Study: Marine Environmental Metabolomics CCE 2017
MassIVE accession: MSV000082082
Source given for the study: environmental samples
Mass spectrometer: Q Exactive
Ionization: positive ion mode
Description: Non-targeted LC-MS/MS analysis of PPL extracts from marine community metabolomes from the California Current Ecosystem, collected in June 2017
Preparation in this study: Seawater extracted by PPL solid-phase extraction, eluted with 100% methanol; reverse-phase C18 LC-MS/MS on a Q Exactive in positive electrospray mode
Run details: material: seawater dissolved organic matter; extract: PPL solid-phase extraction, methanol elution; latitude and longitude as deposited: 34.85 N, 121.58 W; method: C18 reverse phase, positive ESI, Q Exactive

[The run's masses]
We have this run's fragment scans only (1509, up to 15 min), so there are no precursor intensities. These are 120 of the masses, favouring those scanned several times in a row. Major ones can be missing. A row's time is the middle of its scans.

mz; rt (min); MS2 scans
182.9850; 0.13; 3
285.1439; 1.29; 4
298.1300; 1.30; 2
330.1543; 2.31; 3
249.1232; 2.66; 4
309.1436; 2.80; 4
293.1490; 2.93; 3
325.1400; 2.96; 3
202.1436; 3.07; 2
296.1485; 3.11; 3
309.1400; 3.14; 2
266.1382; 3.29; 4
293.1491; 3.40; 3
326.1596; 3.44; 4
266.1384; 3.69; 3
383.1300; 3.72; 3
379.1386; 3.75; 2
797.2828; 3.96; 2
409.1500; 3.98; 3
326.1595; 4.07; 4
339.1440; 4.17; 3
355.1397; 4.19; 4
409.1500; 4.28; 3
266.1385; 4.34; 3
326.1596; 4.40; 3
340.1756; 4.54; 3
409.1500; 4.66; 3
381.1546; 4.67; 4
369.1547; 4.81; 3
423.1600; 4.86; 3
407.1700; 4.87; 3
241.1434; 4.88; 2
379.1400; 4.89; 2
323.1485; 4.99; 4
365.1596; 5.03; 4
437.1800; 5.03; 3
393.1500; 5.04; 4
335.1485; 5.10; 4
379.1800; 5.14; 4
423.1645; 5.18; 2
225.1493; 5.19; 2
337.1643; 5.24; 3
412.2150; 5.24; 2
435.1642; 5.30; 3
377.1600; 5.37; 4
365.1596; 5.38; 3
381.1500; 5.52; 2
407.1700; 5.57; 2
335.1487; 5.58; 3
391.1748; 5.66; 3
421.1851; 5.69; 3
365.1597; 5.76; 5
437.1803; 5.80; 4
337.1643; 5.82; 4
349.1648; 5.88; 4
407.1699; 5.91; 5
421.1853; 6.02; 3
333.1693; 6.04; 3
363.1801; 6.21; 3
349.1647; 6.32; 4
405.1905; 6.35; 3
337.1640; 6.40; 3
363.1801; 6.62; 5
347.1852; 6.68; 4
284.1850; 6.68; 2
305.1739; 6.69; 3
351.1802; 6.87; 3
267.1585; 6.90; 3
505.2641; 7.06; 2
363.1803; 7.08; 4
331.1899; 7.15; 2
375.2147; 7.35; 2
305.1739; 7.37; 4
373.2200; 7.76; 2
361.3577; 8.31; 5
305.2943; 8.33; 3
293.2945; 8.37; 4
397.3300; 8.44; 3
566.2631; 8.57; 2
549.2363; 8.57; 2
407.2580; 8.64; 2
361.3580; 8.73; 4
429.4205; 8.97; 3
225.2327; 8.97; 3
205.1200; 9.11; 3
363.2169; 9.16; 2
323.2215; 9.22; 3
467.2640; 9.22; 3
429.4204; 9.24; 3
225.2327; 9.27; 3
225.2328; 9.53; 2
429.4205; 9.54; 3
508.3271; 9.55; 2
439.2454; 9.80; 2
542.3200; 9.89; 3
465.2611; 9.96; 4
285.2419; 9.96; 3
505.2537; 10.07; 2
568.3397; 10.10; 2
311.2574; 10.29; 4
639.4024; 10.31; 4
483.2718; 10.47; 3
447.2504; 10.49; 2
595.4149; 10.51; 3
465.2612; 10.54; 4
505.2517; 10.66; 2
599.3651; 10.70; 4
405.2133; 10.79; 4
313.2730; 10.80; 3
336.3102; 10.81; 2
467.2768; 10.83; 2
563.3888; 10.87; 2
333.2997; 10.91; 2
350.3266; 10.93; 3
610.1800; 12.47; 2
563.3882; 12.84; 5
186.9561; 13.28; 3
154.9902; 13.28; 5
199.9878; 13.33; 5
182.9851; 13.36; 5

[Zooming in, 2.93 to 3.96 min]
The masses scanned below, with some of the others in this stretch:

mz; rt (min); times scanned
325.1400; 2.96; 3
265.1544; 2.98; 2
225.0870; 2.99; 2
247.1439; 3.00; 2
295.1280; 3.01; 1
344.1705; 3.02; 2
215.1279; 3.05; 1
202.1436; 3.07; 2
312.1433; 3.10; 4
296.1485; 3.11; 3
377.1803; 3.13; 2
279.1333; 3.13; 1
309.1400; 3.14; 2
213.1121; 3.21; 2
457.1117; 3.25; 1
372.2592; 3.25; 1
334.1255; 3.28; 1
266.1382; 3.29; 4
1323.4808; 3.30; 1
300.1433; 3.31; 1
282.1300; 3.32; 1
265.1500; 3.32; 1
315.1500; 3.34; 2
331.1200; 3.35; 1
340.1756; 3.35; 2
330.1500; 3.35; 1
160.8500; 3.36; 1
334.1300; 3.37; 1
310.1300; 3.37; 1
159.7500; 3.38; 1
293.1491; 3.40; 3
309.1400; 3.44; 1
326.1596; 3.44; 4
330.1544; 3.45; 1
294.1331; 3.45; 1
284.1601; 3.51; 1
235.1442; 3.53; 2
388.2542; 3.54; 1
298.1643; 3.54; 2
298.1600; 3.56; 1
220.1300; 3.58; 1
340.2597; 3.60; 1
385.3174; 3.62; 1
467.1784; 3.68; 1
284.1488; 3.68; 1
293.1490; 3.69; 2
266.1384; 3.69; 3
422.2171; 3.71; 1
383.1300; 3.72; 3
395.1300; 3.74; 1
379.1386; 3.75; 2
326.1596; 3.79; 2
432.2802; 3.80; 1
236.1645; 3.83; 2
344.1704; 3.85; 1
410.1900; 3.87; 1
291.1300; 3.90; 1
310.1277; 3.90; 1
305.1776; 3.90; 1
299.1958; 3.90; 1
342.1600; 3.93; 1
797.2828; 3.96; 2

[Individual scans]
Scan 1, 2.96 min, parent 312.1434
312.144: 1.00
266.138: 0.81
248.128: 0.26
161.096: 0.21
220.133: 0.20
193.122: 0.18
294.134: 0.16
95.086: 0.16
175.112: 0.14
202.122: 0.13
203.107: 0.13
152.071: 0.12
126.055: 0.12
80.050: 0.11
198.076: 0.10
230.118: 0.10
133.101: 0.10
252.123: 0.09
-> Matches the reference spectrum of 3-Pyrrolidineacetic acid, 2-carboxy-4-[(1Z,3E,5R)-5-carboxy-1-methyl-1,3-hexadien-1-yl]-, (2S,3S,4S)-. Formula C15H21NO6, ion [M+H]+, structure CC(=CC=CC(C)C(=O)O)C1CNC(C(=O)O)C1CC(=O)O.
Peaks: m/z 80.050 C5H6N+; m/z 95.086 C7H11+; m/z 126.055 C6H8NO2+ (loss of C9H14O4); m/z 152.071 C8H10NO2+ (loss of C7H12O4); m/z 161.096 C11H13O+ (loss of C4H9NO5); m/z 175.112 C12H15O+ (loss of C3H7NO5); m/z 193.122 C12H17O2+ (loss of C3H5NO4); m/z 198.076 C9H12NO4+ (loss of C6H10O2); m/z 202.122 C13H16NO+ (loss of C2H6O5); m/z 203.107 C13H15O2+ (loss of C2H7NO4); m/z 220.133 C13H18NO2+ (loss of C2H4O4); m/z 230.118 C14H16NO2+; m/z 248.128 C14H18NO3+ (loss of CH2O2 + H2O); m/z 266.138 C14H20NO4+ (loss of CH2O2); m/z 294.134 C15H20NO5+ (loss of H2O); m/z 312.144 precursor

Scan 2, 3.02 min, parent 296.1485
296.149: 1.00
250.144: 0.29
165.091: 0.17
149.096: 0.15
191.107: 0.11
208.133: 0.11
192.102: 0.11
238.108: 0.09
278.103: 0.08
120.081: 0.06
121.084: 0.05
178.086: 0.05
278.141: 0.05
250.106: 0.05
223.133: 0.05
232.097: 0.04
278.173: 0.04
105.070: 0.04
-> C15H22NO5+; most likely C15H21NO5 as [M+H]+. No structure assigned. Estimated probability 0.90.
Peaks: m/z 105.070 C8H9+ (loss of C7H13NO5); m/z 120.081 C8H10N+ (loss of C7H12O5); m/z 149.096 C10H13O+ (loss of C5H9NO4); m/z 165.091 C10H13O2+ (loss of C5H9NO3); m/z 178.086 C10H12NO2+ (loss of C5H10O3); m/z 191.107 C12H15O2+ (loss of C3H7NO3); m/z 192.102 C11H14NO2+ (loss of C4H8O3); m/z 208.133 C12H18NO2+ (loss of C3H4O3); m/z 223.133 C13H19O3+ (loss of C2H3NO2); m/z 232.097 C13H14NO3+; m/z 238.108 C12H16NO4+ (loss of C3H6O); m/z 250.144 C14H20NO3+ (loss of CH2O2); m/z 296.149 precursor

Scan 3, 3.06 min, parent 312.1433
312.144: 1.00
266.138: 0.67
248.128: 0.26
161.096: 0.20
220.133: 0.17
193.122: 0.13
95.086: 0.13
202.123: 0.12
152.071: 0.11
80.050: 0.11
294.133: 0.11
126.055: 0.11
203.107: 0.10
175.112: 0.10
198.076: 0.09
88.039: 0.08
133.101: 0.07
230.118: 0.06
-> C15H21NO6, seen as [M+H]+. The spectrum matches 3-Pyrrolidineacetic acid, 2-carboxy-4-[(1Z,3E,5R)-5-carboxy-1-methyl-1,3-hexadien-1-yl]-, (2S,3S,4S)-, CC(=CC=CC(C)C(=O)O)C1CNC(C(=O)O)C1CC(=O)O (MSI level 2).
Peaks: m/z 80.050 C5H6N+; m/z 88.039 C3H6NO2+; m/z 95.086 C7H11+; m/z 126.055 C6H8NO2+ (loss of C9H14O4); m/z 152.071 C8H10NO2+ (loss of C7H12O4); m/z 161.096 C11H13O+ (loss of C4H9NO5); m/z 175.112 C12H15O+ (loss of C3H7NO5); m/z 193.122 C12H17O2+ (loss of C3H5NO4); m/z 198.076 C9H12NO4+ (loss of C6H10O2); m/z 202.123 C13H16NO+ (loss of C2H6O5); m/z 203.107 C13H15O2+ (loss of C2H7NO4); m/z 220.133 C13H18NO2+ (loss of C2H4O4); m/z 230.118 C14H16NO2+; m/z 248.128 C14H18NO3+ (loss of CH2O2 + H2O); m/z 266.138 C14H20NO4+ (loss of CH2O2); m/z 294.133 C15H20NO5+ (loss of H2O); m/z 312.144 precursor

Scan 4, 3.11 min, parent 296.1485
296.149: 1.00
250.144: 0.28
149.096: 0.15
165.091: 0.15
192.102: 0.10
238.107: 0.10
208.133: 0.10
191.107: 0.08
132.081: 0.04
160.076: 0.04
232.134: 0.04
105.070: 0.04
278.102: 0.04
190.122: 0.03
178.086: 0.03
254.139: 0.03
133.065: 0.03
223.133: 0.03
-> C15H22NO5+; most likely C15H21NO5 as [M+H]+. No structure assigned. Estimated probability 0.90.
Peaks: m/z 105.070 C8H9+ (loss of C7H13NO5); m/z 132.081 C9H10N+ (loss of C6H12O5); m/z 133.065 C9H9O+ (loss of C6H13NO4); m/z 149.096 C10H13O+ (loss of C5H9NO4); m/z 160.076 C10H10NO+ (loss of C5H12O4); m/z 165.091 C10H13O2+ (loss of C5H9NO3); m/z 178.086 C10H12NO2+ (loss of C5H10O3); m/z 190.122 C12H16NO+ (loss of C3H6O4); m/z 191.107 C12H15O2+ (loss of C3H7NO3); m/z 192.102 C11H14NO2+ (loss of C4H8O3); m/z 208.133 C12H18NO2+ (loss of C3H4O3); m/z 223.133 C13H19O3+ (loss of C2H3NO2); m/z 232.134 C14H18NO2+ (loss of CH2O2 + H2O); m/z 238.107 C12H16NO4+ (loss of C3H6O); m/z 250.144 C14H20NO3+ (loss of CH2O2); m/z 254.139 C13H20NO4+ (loss of C2H2O); m/z 296.149 precursor

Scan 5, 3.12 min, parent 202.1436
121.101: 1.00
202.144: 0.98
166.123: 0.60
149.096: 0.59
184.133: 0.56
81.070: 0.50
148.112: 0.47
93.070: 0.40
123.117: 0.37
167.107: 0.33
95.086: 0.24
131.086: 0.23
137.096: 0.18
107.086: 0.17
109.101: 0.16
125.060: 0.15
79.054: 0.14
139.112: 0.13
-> C10H20NO3+; most likely C10H19NO3 as [M+H]+. No structure assigned. Estimated probability 0.93.
Peaks: m/z 79.054 C6H7+; m/z 81.070 C6H9+ (loss of C4H11NO3); m/z 93.070 C7H9+; m/z 95.086 C7H11+ (loss of C3H9NO3); m/z 107.086 C8H11+; m/z 109.101 C8H13+ (loss of C2H7NO3); m/z 123.117 C9H15+ (loss of CH5NO3); m/z 125.060 C7H9O2+; m/z 131.086 C10H11+; m/z 137.096 C9H13O+; m/z 139.112 C9H15O+ (loss of CH5NO2); m/z 148.112 C10H14N+ (loss of 3 H2O); m/z 149.096 C10H13O+ (loss of 2 H2O + NH3); m/z 166.123 C10H16NO+ (loss of 2 H2O); m/z 167.107 C10H15O2+ (loss of H2O + NH3); m/z 184.133 C10H18NO2+ (loss of H2O); m/z 202.144 precursor

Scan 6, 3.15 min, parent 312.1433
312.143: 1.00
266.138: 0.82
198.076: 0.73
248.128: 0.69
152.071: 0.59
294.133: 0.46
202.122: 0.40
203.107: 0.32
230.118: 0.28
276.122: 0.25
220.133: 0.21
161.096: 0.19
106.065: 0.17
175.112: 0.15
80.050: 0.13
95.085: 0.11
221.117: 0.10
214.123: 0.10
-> Formula C15H21NO6, ion [M+H]+. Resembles 3-Pyrrolidineacetic acid, 2-carboxy-4-[(1Z,3E,5R)-5-carboxy-1-methyl-1,3-hexadien-1-yl]-, (2S,3S,4S)- (CC(=CC=CC(C)C(=O)O)C1CNC(C(=O)O)C1CC(=O)O) but not peak for peak; possibly an isomer.
Peaks: m/z 80.050 C5H6N+; m/z 95.085 C7H11+; m/z 106.065 C7H8N+; m/z 152.071 C8H10NO2+ (loss of C7H12O4); m/z 161.096 C11H13O+ (loss of C4H9NO5); m/z 175.112 C12H15O+ (loss of C3H7NO5); m/z 198.076 C9H12NO4+ (loss of C6H10O2); m/z 202.122 C13H16NO+ (loss of C2H6O5); m/z 203.107 C13H15O2+ (loss of C2H7NO4); m/z 220.133 C13H18NO2+ (loss of C2H4O4); m/z 221.117 C13H17O3+ (loss of C2H5NO3); m/z 230.118 C14H16NO2+; m/z 248.128 C14H18NO3+ (loss of CH2O2 + H2O); m/z 266.138 C14H20NO4+ (loss of CH2O2); m/z 276.122 C15H18NO4+ (loss of 2 H2O); m/z 294.133 C15H20NO5+ (loss of H2O); m/z 312.143 precursor

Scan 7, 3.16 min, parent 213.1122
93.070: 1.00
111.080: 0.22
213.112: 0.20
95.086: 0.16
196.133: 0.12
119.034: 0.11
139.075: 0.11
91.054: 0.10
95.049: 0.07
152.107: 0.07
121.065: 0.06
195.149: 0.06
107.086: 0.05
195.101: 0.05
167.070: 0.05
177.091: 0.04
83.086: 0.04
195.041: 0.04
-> The ion is C11H17O4+. Estimated probability 1.00.
Peaks: m/z 91.054 C7H7+ (loss of C4H10O4); m/z 93.070 C7H9+ (loss of C4H8O4); m/z 95.049 C6H7O+ (loss of C5H10O3); m/z 95.086 C7H11+ (loss of C4H6O4); m/z 107.086 C8H11+ (loss of C3H6O4); m/z 111.080 C7H11O+ (loss of C4H6O3); m/z 119.034 C4H7O4+ (loss of C7H10); m/z 121.065 C8H9O+ (loss of C3H8O3); m/z 139.075 C8H11O2+ (loss of C3H6O2); m/z 167.070 C9H11O3+ (loss of C2H6O); m/z 213.112 precursor

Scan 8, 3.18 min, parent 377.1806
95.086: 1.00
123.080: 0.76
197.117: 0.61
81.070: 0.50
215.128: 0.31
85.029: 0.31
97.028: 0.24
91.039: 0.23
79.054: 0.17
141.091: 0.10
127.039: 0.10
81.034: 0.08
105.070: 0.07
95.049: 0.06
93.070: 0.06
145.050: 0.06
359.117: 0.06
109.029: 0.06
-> Best ion formula, uncertain: C17H29O9+. Estimated probability 0.83.
Peaks: m/z 79.054 C6H7+; m/z 81.034 C5H5O+; m/z 81.070 C6H9+; m/z 85.029 C4H5O2+; m/z 91.039 C3H7O3+; m/z 93.070 C7H9+; m/z 95.049 C6H7O+; m/z 95.086 C7H11+; m/z 97.028 C5H5O2+; m/z 105.070 C8H9+; m/z 109.029 C6H5O2+; m/z 123.080 C8H11O+; m/z 127.039 C6H7O3+; m/z 141.091 C8H13O2+; m/z 145.050 C6H9O4+; m/z 197.117 C11H17O3+ (loss of C6H12O6); m/z 215.128 C11H19O4+ (loss of C6H10O5)

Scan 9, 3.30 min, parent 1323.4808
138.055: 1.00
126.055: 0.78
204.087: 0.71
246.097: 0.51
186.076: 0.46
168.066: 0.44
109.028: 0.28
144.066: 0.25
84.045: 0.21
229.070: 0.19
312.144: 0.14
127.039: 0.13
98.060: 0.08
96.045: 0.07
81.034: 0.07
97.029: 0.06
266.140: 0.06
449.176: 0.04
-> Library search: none. No formula scored well. Small ions: 168.066 C8H10NO3+, 144.066 C6H10NO3+, 138.055 C7H8NO2+, 127.039 C6H7O3+, 126.055 C6H8NO2+, 109.028 C6H5O2+, 98.060 C5H8NO+, 97.029 C5H5O2+, 96.045 C5H6NO+, 84.045 C4H6NO+, 81.034 C5H5O+.

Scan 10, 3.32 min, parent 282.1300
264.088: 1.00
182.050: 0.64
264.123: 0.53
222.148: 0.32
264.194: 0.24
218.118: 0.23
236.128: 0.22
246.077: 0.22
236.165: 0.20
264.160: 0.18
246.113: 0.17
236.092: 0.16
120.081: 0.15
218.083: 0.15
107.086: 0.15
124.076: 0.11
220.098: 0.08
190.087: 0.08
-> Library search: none. No formula scored well. Small ions: 124.076 C7H10NO+, 120.081 C8H10N+, 107.086 C8H11+.

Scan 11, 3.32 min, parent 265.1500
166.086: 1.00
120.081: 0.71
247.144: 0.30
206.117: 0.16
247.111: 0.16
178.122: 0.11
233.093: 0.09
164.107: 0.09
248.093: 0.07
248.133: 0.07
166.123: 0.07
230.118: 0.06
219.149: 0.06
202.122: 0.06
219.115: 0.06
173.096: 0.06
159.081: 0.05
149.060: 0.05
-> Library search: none. No formula scored well. Small ions: 120.081 C8H10N+.

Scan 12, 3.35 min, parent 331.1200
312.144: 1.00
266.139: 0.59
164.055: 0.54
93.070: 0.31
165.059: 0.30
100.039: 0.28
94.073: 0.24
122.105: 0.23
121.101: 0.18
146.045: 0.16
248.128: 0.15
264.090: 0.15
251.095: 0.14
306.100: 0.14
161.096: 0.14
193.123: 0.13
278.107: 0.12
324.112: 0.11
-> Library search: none. No formula scored well. Small ions: 100.039 C4H6NO2+, 93.070 C7H9+.

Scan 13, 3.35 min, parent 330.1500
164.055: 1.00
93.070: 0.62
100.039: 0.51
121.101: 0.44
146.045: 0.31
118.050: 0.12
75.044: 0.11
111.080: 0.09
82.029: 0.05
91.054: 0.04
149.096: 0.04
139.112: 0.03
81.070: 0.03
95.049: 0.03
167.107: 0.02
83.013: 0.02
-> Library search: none. No formula scored well. Small ions: 146.045 C5H8NO4+, 118.050 C4H8NO3+, 111.080 C7H11O+, 100.039 C4H6NO2+, 93.070 C7H9+, 82.029 C4H4NO+, 75.044 C3H7O2+.

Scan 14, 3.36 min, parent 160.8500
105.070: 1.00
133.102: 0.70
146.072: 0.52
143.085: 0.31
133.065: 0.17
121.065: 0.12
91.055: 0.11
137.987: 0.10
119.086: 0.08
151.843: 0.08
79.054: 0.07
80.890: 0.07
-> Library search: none. No formula scored well.

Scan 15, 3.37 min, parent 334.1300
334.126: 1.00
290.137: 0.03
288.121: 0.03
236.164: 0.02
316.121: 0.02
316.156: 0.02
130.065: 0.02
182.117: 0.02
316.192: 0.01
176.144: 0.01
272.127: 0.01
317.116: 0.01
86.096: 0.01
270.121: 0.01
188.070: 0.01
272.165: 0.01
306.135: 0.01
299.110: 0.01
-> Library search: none. No formula scored well. Neutral losses: CO to 306.135. Small ions: 130.065 C9H8N+, 86.096 C5H12N+.

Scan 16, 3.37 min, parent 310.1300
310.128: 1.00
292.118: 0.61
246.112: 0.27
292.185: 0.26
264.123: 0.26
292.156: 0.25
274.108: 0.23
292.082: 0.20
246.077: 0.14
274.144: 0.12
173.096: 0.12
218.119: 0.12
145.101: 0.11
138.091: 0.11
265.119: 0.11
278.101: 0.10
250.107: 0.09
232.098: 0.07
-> C15H20NO6+; most likely C15H19NO6 as [M+H]+. No structure assigned. Estimated probability 0.83.
Peaks: m/z 138.091 C8H12NO+ (loss of C7H8O5); m/z 173.096 C12H13O+ (loss of C3H7NO5); m/z 218.119 C13H16NO2+ (loss of C2H4O4); m/z 232.098 C13H14NO3+ (loss of C2H6O3); m/z 246.077 C13H12NO4+; m/z 246.112 C14H16NO3+ (loss of CH2O2 + H2O); m/z 250.107 C13H16NO4+ (loss of C2H4O2); m/z 264.123 C14H18NO4+ (loss of CH2O2); m/z 274.108 C15H16NO4+ (loss of 2 H2O); m/z 292.118 C15H18NO5+ (loss of H2O); m/z 310.128 precursor

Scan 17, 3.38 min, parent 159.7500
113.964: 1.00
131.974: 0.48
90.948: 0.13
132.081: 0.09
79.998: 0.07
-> Reads as inorganic or metal-containing ion. Estimated probability 0.80.

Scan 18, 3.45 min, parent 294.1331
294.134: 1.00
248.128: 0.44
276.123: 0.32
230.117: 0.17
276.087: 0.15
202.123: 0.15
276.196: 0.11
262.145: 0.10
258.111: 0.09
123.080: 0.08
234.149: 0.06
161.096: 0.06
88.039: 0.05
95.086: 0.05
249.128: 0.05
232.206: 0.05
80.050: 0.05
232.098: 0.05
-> The ion is C15H20NO5+. Estimated probability 0.99.
Peaks: m/z 80.050 C5H6N+; m/z 88.039 C3H6NO2+; m/z 95.086 C7H11+ (loss of C8H9NO5); m/z 123.080 C8H11O+ (loss of C7H9NO4); m/z 161.096 C11H13O+ (loss of C4H7NO4); m/z 202.123 C13H16NO+ (loss of C2H4O4); m/z 230.117 C14H16NO2+ (loss of CH2O2 + H2O); m/z 232.098 C13H14NO3+ (loss of C2H6O2); m/z 248.128 C14H18NO3+ (loss of CH2O2); m/z 276.123 C15H18NO4+ (loss of H2O); m/z 294.134 precursor
Chance of each structure for C15H21NO6 [M+H-H2O]+: Domoic acid, CC(=CC=CC(C)C(=O)O)C1CNC(C(=O)O)C1CC(=O)O (0.24); not listed (0.76)

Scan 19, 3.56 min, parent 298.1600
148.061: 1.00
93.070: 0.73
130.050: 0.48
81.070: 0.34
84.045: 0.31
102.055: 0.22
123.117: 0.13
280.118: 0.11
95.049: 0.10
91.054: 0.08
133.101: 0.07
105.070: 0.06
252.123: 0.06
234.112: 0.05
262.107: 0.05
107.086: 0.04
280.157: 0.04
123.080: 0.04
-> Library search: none. No formula scored well. Small ions: 148.061 C5H10NO4+, 123.117 C9H15+, 105.070 C8H9+, 102.055 C4H8NO2+, 95.049 C6H7O+, 93.070 C7H9+, 91.054 C7H7+, 84.045 C4H6NO+, 81.070 C6H9+.

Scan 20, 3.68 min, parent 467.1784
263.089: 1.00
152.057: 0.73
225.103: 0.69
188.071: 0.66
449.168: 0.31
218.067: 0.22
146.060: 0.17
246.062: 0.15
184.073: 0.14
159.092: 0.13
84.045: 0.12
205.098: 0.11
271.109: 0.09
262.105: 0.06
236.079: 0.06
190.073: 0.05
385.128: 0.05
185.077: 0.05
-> C21H23N8O5+; most likely C21H22N8O5 as [M+H]+. No structure assigned. Estimated probability 0.83. Class: Carboxylic acids and derivatives.
Peaks: m/z 84.045 C4H6NO+; m/z 146.060 C9H8NO+; m/z 152.057 C5H6N5O+; m/z 159.092 C10H11N2+; m/z 188.071 C11H10NO2+; m/z 205.098 C11H13N2O2+; m/z 218.067 C9H8N5O2+; m/z 225.103 C14H13N2O+; m/z 236.079 C9H10N5O3+; m/z 246.062 C10H8N5O3+; m/z 262.105 C10H12N7O2+; m/z 263.089 C10H11N6O3+; m/z 271.109 C15H15N2O3+ (loss of C6H8N6O2); m/z 449.168 C21H21N8O4+ (loss of H2O)

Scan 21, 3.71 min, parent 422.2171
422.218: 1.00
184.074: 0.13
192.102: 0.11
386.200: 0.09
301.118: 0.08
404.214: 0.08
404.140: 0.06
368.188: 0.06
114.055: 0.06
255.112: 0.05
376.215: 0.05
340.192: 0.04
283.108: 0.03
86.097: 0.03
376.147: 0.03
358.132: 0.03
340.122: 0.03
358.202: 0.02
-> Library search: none. No formula scored well. Neutral losses: CH2O2 + H2O to 358.202. Small ions: 114.055 C5H8NO2+, 86.097 C5H12N+.

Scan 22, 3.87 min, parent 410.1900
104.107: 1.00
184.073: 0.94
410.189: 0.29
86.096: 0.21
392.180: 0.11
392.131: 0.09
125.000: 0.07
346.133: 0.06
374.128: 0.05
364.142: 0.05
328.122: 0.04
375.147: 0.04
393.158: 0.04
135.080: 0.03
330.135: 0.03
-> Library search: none. Candidate ion formulas, none certain: C17H29N3NaO7+, score 0.23. Neutral losses: H2O to 392.180. Small ions: 104.107 C5H14NO+, 86.096 C5H12N+.

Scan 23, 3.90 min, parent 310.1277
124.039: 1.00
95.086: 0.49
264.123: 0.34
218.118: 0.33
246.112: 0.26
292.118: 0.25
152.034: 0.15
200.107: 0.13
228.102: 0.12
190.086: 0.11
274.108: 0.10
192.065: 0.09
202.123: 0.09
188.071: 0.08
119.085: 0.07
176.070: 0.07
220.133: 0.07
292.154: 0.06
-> Likely calcium adduct ion: CaC12H25NO4Na+. Estimated probability 0.56.

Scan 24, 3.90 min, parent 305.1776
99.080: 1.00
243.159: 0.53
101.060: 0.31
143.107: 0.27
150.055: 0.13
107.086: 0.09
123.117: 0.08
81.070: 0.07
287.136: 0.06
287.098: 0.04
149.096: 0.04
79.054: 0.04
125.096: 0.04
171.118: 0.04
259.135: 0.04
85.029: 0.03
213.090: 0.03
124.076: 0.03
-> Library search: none. Candidate ion formulas, none certain: C15H29O4S+, score 0.80. If right, neutral C15H28O4S, [M+H]+. Assuming C15H29O4S+: peaks explained: 243.159 C13H23O4+, 149.096 C10H13O+, 143.107 C8H15O2+, 123.117 C9H15+, 107.086 C8H11+, 101.060 C5H9O2+, 99.080 C6H11O+, 81.070 C6H9+, 79.054 C6H7+.

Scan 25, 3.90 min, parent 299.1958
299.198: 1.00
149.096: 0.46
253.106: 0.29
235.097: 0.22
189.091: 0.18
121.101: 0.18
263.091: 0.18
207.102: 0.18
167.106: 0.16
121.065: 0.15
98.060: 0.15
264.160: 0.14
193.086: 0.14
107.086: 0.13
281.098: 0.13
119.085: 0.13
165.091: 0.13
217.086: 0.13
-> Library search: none. No formula scored well. Small ions: 149.096 C10H13O+, 121.065 C8H9O+, 119.085 C9H11+, 107.086 C8H11+, 98.060 C5H8NO+.

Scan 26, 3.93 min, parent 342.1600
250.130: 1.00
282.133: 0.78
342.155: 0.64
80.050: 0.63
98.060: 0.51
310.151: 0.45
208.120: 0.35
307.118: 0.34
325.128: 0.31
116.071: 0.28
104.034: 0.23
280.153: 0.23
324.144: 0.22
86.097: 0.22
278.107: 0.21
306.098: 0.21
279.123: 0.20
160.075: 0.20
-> Reads as metal adduct ion. Estimated probability 0.58.

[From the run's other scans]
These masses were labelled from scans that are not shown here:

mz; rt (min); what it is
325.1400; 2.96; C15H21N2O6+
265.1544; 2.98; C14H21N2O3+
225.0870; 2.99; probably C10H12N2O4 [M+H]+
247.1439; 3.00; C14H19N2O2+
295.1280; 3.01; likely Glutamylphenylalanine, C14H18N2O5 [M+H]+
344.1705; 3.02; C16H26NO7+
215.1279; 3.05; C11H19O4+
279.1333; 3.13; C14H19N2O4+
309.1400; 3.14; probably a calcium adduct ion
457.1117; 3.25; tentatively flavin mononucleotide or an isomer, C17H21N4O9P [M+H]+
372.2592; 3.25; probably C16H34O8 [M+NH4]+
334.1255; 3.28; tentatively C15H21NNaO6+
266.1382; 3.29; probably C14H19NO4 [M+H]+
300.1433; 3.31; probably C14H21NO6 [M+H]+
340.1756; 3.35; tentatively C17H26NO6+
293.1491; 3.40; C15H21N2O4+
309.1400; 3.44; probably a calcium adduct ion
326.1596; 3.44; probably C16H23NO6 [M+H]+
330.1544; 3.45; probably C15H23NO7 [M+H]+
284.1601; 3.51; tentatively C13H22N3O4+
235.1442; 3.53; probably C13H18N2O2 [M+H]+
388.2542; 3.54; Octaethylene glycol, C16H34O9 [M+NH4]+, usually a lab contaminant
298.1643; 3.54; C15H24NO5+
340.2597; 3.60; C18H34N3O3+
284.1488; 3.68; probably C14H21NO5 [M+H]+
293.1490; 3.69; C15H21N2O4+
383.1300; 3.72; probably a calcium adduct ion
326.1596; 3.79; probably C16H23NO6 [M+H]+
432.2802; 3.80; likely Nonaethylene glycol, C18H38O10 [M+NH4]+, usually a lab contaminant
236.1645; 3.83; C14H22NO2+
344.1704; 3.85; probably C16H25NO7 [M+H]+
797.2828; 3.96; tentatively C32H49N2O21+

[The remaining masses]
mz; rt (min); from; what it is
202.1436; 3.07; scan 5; probably C10H19NO3 [M+H]+
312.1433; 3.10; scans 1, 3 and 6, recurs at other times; putatively 3-Pyrrolidineacetic acid, 2-carboxy-4-[(1Z,3E,5R)-5-carboxy-1-methyl-1,3-hexadien-1-yl]-, (2S,3S,4S)-, C15H21NO6 [M+H]+ (perhaps background, or a peak's tail)
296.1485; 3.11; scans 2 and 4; probably C15H21NO5 [M+H]+
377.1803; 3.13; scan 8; tentatively C17H29O9+
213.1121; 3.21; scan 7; C11H17O4+
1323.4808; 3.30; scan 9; unknown
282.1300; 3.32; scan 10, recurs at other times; unknown (perhaps background, or a peak's tail)
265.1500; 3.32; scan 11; unknown
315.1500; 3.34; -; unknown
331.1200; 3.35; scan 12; unknown
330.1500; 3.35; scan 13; unknown
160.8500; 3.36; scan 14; unknown
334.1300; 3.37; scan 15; unknown
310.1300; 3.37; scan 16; probably C15H19NO6 [M+H]+
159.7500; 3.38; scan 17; probably an inorganic or metal-containing ion
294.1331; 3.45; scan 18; C15H20NO5+
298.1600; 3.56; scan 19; unknown
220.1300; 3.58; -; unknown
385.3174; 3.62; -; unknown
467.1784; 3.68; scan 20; probably C21H22N8O5 [M+H]+
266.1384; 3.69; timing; probably [M+H-H2O]+ of the molecule that gives 284.1488 (C14H21NO5)
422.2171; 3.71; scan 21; unknown
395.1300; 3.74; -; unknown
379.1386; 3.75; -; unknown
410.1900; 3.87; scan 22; unknown
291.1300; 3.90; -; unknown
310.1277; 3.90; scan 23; probably a calcium adduct ion
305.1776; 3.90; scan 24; unknown
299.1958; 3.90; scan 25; unknown
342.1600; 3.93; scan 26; probably a metal adduct ion

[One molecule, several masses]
- At 3.68 min, 2 masses probably come from one molecule, C14H21NO5: 284.1488 [M+H]+ and 266.1384 [M+H-H2O]+.